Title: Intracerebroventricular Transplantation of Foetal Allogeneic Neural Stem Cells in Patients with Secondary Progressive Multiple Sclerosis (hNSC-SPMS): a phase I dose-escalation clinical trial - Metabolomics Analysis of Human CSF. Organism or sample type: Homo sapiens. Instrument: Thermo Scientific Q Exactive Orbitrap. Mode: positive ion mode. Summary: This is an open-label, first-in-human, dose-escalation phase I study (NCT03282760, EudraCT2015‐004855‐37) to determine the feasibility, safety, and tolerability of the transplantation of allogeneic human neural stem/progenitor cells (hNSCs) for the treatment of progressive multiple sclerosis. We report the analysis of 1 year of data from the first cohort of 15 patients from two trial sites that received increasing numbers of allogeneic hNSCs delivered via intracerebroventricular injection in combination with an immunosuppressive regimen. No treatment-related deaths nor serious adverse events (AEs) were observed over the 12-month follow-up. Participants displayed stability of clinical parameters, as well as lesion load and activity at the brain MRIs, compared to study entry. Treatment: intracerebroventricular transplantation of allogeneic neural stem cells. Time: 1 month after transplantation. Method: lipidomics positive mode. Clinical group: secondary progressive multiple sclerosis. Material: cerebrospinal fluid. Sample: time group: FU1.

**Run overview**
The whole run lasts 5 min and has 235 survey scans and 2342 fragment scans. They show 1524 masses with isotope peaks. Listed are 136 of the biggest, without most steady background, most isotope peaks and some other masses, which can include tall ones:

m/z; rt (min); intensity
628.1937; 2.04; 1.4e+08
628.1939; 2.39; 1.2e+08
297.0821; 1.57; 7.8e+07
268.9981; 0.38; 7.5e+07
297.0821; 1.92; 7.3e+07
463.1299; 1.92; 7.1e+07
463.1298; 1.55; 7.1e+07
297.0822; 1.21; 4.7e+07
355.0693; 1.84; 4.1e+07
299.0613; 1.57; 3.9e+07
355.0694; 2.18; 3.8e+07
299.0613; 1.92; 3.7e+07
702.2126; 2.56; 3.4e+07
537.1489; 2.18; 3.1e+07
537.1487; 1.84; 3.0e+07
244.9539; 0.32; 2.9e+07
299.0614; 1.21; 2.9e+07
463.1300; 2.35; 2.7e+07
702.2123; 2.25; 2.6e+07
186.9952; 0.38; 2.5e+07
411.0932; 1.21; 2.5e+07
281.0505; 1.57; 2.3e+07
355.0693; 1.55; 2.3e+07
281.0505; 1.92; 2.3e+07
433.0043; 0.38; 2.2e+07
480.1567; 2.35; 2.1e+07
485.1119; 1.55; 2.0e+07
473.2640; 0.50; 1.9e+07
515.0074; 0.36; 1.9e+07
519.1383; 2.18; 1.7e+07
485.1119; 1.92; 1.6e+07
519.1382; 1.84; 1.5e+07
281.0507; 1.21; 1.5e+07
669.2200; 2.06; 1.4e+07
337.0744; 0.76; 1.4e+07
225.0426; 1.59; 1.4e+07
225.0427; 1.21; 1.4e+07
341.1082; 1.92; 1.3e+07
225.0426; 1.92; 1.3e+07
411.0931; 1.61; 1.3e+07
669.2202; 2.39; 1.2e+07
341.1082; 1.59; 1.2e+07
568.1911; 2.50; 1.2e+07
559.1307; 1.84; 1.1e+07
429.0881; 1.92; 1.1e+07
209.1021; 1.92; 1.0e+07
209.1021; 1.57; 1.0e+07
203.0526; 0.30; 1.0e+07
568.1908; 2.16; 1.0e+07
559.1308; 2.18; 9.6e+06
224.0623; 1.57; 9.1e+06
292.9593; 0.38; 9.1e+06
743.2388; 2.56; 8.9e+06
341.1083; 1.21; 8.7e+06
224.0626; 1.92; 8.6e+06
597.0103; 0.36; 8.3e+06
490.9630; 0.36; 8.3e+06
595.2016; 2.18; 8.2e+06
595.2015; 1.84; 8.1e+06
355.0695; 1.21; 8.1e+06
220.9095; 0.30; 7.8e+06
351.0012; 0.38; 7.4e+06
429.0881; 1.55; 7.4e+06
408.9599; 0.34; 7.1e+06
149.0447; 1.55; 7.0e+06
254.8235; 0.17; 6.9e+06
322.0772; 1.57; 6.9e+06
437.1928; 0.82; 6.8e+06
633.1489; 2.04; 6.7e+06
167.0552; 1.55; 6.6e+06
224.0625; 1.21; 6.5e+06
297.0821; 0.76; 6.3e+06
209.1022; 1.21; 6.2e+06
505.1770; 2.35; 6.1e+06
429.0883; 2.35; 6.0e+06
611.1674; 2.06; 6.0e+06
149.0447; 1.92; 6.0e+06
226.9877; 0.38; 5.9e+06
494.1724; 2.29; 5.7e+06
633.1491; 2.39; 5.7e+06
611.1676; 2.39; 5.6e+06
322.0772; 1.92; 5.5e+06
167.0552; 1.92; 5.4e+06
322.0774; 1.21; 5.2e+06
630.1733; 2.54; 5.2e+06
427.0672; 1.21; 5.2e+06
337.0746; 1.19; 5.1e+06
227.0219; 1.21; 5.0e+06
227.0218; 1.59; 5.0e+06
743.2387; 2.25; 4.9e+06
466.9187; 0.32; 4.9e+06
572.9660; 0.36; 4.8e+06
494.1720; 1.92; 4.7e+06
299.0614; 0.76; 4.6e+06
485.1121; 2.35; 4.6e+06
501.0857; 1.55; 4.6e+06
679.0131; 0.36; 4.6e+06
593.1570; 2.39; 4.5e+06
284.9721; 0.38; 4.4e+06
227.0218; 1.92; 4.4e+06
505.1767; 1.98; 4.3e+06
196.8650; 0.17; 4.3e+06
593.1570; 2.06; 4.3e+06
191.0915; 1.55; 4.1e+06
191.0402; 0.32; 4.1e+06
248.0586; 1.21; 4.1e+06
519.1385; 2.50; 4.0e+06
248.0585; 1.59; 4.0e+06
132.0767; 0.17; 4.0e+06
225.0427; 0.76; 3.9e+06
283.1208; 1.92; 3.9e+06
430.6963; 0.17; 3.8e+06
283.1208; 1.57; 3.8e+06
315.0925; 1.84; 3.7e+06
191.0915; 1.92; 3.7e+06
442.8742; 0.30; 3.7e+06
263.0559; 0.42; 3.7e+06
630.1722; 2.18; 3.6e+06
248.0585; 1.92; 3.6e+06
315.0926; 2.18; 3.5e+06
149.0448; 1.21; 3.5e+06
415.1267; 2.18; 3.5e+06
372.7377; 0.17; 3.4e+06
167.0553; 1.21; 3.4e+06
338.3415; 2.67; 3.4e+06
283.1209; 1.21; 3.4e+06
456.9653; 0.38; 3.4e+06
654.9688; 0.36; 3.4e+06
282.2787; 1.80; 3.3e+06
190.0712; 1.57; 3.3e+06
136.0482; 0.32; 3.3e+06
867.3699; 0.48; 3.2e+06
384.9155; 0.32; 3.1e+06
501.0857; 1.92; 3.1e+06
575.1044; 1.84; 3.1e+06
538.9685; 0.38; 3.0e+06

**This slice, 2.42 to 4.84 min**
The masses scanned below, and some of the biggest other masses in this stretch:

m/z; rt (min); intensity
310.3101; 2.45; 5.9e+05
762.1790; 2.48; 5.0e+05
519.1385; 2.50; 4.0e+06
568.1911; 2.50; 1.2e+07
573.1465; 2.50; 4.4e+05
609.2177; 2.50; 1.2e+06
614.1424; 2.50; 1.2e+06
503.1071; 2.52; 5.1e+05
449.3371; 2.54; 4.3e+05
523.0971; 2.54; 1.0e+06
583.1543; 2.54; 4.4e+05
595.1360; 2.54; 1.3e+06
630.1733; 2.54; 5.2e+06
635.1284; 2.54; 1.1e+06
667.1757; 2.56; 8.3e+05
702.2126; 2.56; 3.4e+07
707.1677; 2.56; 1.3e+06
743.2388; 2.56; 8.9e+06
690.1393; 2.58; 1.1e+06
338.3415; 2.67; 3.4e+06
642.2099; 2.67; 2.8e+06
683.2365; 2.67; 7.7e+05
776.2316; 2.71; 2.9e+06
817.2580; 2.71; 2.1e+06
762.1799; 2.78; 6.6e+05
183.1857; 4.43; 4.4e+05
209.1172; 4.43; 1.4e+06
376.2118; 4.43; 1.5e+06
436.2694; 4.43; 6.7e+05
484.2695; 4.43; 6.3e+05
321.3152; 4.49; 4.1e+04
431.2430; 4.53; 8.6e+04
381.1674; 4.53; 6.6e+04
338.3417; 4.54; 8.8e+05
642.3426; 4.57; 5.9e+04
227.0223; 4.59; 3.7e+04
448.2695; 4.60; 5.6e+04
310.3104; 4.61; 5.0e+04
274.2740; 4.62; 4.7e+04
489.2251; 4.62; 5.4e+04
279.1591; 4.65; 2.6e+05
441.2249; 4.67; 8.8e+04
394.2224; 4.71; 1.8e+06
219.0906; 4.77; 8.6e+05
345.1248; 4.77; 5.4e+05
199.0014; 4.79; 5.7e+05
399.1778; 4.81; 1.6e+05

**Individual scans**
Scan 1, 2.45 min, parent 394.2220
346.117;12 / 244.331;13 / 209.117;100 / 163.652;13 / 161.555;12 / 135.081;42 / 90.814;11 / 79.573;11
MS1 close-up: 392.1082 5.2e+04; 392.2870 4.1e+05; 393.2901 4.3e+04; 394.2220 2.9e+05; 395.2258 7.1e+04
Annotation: [M+NH4]+ of C21H28O6; probably Bisphenol A bis(2,3-dihydroxypropyl) ether, CC(C)(c1ccc(OCC(O)CO)cc1)c1ccc(OCC(O)CO)cc1 or a near isomer. Likely class: Benzene and substituted derivatives.
Peaks:
- 209.117 C12H17O3+
- 135.081 C9H11O+
Candidates for C21H28O6 [M+NH4]+, with the chance of each:
- Bisphenol A bis(2,3-dihydroxypropyl) ether, CC(C)(c1ccc(OCC(O)CO)cc1)c1ccc(OCC(O)CO)cc1 (0.29)
- something else (0.71)

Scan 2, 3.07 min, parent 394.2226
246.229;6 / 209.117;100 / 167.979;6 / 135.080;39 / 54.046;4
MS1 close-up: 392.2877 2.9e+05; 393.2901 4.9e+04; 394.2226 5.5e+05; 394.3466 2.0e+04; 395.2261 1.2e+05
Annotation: [M+NH4]+ of C21H28O6: Bisphenol A bis(2,3-dihydroxypropyl) ether, CC(C)(c1ccc(OCC(O)CO)cc1)c1ccc(OCC(O)CO)cc1. Likely class: Benzene and substituted derivatives.
Peaks:
- 209.117 C12H17O3+ (piece *C(C)(C)c1ccc(OCC(O)CO)cc1)
- 135.080 C9H11O+
Candidates for C21H28O6 [M+NH4]+, with the chance of each:
- Bisphenol A bis(2,3-dihydroxypropyl) ether, CC(C)(c1ccc(OCC(O)CO)cc1)c1ccc(OCC(O)CO)cc1 (0.90)
- something else (0.10)

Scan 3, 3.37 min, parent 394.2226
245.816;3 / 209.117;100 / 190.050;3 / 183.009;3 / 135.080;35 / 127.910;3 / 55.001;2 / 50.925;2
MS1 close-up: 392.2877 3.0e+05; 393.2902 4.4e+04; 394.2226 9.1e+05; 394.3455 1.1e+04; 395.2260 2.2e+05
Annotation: [M+NH4]+ of C21H28O6: Bisphenol A bis(2,3-dihydroxypropyl) ether, CC(C)(c1ccc(OCC(O)CO)cc1)c1ccc(OCC(O)CO)cc1. Likely class: Benzene and substituted derivatives.
Peaks:
- 209.117 C12H17O3+ (piece *C(C)(C)c1ccc(OCC(O)CO)cc1)
- 135.080 C9H11O+
Candidates for C21H28O6 [M+NH4]+, with the chance of each:
- Bisphenol A bis(2,3-dihydroxypropyl) ether, CC(C)(c1ccc(OCC(O)CO)cc1)c1ccc(OCC(O)CO)cc1 (0.96)
- something else (0.04)

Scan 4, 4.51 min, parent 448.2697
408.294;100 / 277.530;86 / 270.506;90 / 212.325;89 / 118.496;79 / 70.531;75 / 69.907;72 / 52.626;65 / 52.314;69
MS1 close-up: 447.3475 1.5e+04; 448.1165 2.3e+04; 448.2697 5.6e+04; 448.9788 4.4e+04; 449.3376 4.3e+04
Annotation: Best ion formula, uncertain: C25H38NO6+. This scan alone may not settle the call. Some main peaks are unassigned, so the spectrum may be mixed.

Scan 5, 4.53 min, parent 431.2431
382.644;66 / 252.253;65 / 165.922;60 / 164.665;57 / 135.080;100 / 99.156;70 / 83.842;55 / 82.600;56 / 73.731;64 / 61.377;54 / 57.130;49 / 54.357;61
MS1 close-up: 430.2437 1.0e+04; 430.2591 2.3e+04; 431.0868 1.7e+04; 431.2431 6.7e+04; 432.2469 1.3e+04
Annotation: The ion is C25H35O6+. This scan alone may not settle the call. Some main peaks are unassigned, so the spectrum may be mixed.

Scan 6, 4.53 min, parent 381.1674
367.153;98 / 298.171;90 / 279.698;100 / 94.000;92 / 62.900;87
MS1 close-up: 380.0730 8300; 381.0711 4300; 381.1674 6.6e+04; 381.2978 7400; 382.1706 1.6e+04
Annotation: Best ion formula, uncertain: C21H26NaO5+. Some main peaks are unassigned, so the spectrum may be mixed.

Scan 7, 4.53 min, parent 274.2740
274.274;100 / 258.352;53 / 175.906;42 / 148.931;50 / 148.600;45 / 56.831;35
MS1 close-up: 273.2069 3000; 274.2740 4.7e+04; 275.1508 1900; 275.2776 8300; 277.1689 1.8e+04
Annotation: Best ion formula, uncertain: C16H36NO2+. Another ion of the same compound would help confirm this. Some main peaks are unassigned, so the spectrum may be mixed.

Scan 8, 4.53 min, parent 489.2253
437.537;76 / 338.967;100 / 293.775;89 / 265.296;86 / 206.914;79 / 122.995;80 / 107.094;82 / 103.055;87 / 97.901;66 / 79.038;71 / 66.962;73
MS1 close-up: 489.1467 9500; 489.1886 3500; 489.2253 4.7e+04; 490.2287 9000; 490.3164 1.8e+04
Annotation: The ion is C28H34NaO6+. Another ion of the same compound would help confirm this. Some main peaks are unassigned, so the spectrum may be mixed.

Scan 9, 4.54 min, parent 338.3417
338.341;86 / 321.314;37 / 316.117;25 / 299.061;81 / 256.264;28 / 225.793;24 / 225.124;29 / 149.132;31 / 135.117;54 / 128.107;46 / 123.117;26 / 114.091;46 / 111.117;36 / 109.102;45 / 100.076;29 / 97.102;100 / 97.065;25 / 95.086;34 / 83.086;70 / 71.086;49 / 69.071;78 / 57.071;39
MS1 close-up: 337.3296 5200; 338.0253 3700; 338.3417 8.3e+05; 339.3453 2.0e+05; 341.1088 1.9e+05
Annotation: Unassigned.

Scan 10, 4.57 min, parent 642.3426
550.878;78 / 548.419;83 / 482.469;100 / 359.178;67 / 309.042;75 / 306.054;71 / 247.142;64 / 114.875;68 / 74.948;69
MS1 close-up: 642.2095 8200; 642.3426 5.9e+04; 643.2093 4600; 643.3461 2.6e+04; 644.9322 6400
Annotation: Best ion formula, uncertain: C39H48NO7+. This scan alone may not settle the call. Some main peaks are unassigned, so the spectrum may be mixed.

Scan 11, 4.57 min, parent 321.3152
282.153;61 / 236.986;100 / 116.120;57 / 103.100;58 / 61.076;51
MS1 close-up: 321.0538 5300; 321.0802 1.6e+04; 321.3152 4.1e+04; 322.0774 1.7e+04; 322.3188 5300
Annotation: The ion is C22H41O+. Another ion of the same compound would help confirm this. Some main peaks are unassigned, so the spectrum may be mixed.

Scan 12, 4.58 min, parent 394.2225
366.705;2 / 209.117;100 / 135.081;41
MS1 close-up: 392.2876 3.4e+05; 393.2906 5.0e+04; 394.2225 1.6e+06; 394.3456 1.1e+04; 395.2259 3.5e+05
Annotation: Likely Bisphenol A bis(2,3-dihydroxypropyl) ether, CC(C)(c1ccc(OCC(O)CO)cc1)c1ccc(OCC(O)CO)cc1 (C21H28O6, [M+NH4]+). Likely class: Benzene and substituted derivatives.
Peaks:
- 209.117 C12H17O3+ (piece *C(C)(C)c1ccc(OCC(O)CO)cc1)
- 135.081 C9H11O+
Candidates for C21H28O6 [M+NH4]+, with the chance of each:
- Bisphenol A bis(2,3-dihydroxypropyl) ether, CC(C)(c1ccc(OCC(O)CO)cc1)c1ccc(OCC(O)CO)cc1 (0.81)
- something else (0.19)

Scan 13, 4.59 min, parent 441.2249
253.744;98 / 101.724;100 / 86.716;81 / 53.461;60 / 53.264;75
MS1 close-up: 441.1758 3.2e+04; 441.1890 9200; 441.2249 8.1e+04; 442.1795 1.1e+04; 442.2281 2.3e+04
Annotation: The ion is C24H34NaO6+. Another ion of the same compound would help confirm this. Some main peaks are unassigned, so the spectrum may be mixed.

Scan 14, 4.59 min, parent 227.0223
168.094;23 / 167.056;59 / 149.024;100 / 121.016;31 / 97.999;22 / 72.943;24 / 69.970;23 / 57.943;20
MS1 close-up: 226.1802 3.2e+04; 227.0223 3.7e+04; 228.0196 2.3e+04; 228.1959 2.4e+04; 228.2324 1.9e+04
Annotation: Reads as siloxane background ion. This scan alone may not settle the call. The spectrum may be mixed.

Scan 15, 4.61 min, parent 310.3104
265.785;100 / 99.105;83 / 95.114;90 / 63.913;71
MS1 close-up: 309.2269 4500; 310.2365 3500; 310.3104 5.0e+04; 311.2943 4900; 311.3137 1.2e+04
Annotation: Best ion formula, uncertain: C20H40NO+. Some main peaks are unassigned, so the spectrum may be mixed.

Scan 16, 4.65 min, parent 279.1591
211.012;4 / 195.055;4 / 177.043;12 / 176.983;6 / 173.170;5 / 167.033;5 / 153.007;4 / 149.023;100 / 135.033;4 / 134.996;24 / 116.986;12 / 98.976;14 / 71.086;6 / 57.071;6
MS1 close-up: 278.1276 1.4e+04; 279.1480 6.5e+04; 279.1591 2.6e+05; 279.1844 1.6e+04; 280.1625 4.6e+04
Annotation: Tentatively MEHP, CCCCC(CC)COC(=O)c1ccccc1C(=O)O (C16H22O4, [M+H]+). Likely class: Benzene and substituted derivatives.
Peaks:
- 149.023 C8H5O3+
- 71.086 C5H11+
- 57.071 C4H9+
Candidates for C16H22O4 [M+H]+, with the chance of each:
- MEHP, CCCCC(CC)COC(=O)c1ccccc1C(=O)O (0.55)
- Dibutyl phthalate, CCCCOC(=O)c1ccccc1C(=O)OCCCC (0.08)
- Octyl hydrogen phthalate, CCCCCCCCOC(=O)c1ccccc1C(=O)O (0.06)
- Diisobutyl phthalate, CC(C)COC(=O)c1ccccc1C(=O)OCC(C)C (0.04)
- something else (0.27)

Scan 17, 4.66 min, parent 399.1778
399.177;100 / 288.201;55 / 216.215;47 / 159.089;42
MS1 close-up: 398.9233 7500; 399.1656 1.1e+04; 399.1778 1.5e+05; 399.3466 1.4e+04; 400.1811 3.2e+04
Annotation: Best ion formula, uncertain: C21H28NaO6+. This scan alone may not settle the call. Some main peaks are unassigned, so the spectrum may be mixed.

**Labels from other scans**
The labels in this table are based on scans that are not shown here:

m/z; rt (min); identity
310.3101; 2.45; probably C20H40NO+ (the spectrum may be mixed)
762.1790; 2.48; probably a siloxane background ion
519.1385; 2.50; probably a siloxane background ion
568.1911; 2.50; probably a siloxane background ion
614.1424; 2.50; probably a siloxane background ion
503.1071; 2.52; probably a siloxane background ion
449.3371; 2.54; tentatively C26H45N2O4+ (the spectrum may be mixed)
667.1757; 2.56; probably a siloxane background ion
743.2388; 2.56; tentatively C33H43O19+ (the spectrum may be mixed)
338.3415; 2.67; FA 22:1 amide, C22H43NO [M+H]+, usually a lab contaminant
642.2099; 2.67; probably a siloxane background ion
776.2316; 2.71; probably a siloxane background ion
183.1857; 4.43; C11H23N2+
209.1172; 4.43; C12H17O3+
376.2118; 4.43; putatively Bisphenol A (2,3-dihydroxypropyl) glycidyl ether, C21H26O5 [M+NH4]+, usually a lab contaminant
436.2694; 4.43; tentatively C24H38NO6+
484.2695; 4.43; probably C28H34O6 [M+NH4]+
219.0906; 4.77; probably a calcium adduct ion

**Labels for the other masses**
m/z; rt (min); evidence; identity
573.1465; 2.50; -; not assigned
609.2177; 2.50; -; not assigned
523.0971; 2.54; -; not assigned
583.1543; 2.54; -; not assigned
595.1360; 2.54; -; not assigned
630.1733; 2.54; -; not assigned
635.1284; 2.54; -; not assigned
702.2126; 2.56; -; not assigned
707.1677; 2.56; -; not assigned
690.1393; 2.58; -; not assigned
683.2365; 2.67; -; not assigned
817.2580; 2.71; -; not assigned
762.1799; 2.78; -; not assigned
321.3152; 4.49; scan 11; probably C22H41O+ (the spectrum may be mixed)
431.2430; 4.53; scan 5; probably C25H35O6+ (the spectrum may be mixed)
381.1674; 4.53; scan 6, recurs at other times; tentatively C21H26NaO5+ (the spectrum may be mixed) (perhaps background, or a peak's tail)
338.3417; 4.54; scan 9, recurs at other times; not assigned (perhaps background, or a peak's tail)
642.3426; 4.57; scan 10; tentatively C39H48NO7+ (the spectrum may be mixed)
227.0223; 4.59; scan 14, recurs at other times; probably a siloxane background ion (perhaps background, or a peak's tail)
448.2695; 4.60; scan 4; tentatively C25H38NO6+ (the spectrum may be mixed)
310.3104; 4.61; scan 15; tentatively C20H40NO+ (the spectrum may be mixed)
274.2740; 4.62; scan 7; tentatively C16H36NO2+ (the spectrum may be mixed)
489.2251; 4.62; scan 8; probably C28H34NaO6+ (the spectrum may be mixed)
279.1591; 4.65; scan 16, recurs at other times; tentatively MEHP, C16H22O4 [M+H]+, usually a lab contaminant (perhaps background, or a peak's tail)
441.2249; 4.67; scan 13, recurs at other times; probably C24H34NaO6+ (the spectrum may be mixed) (perhaps background, or a peak's tail)
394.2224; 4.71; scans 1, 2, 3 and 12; likely Bisphenol A bis(2,3-dihydroxypropyl) ether or an isomer, C21H28O6 [M+NH4]+, usually a lab contaminant
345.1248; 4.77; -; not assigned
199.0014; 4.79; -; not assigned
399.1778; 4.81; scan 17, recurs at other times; tentatively C21H28NaO6+ (the spectrum may be mixed) (perhaps background, or a peak's tail)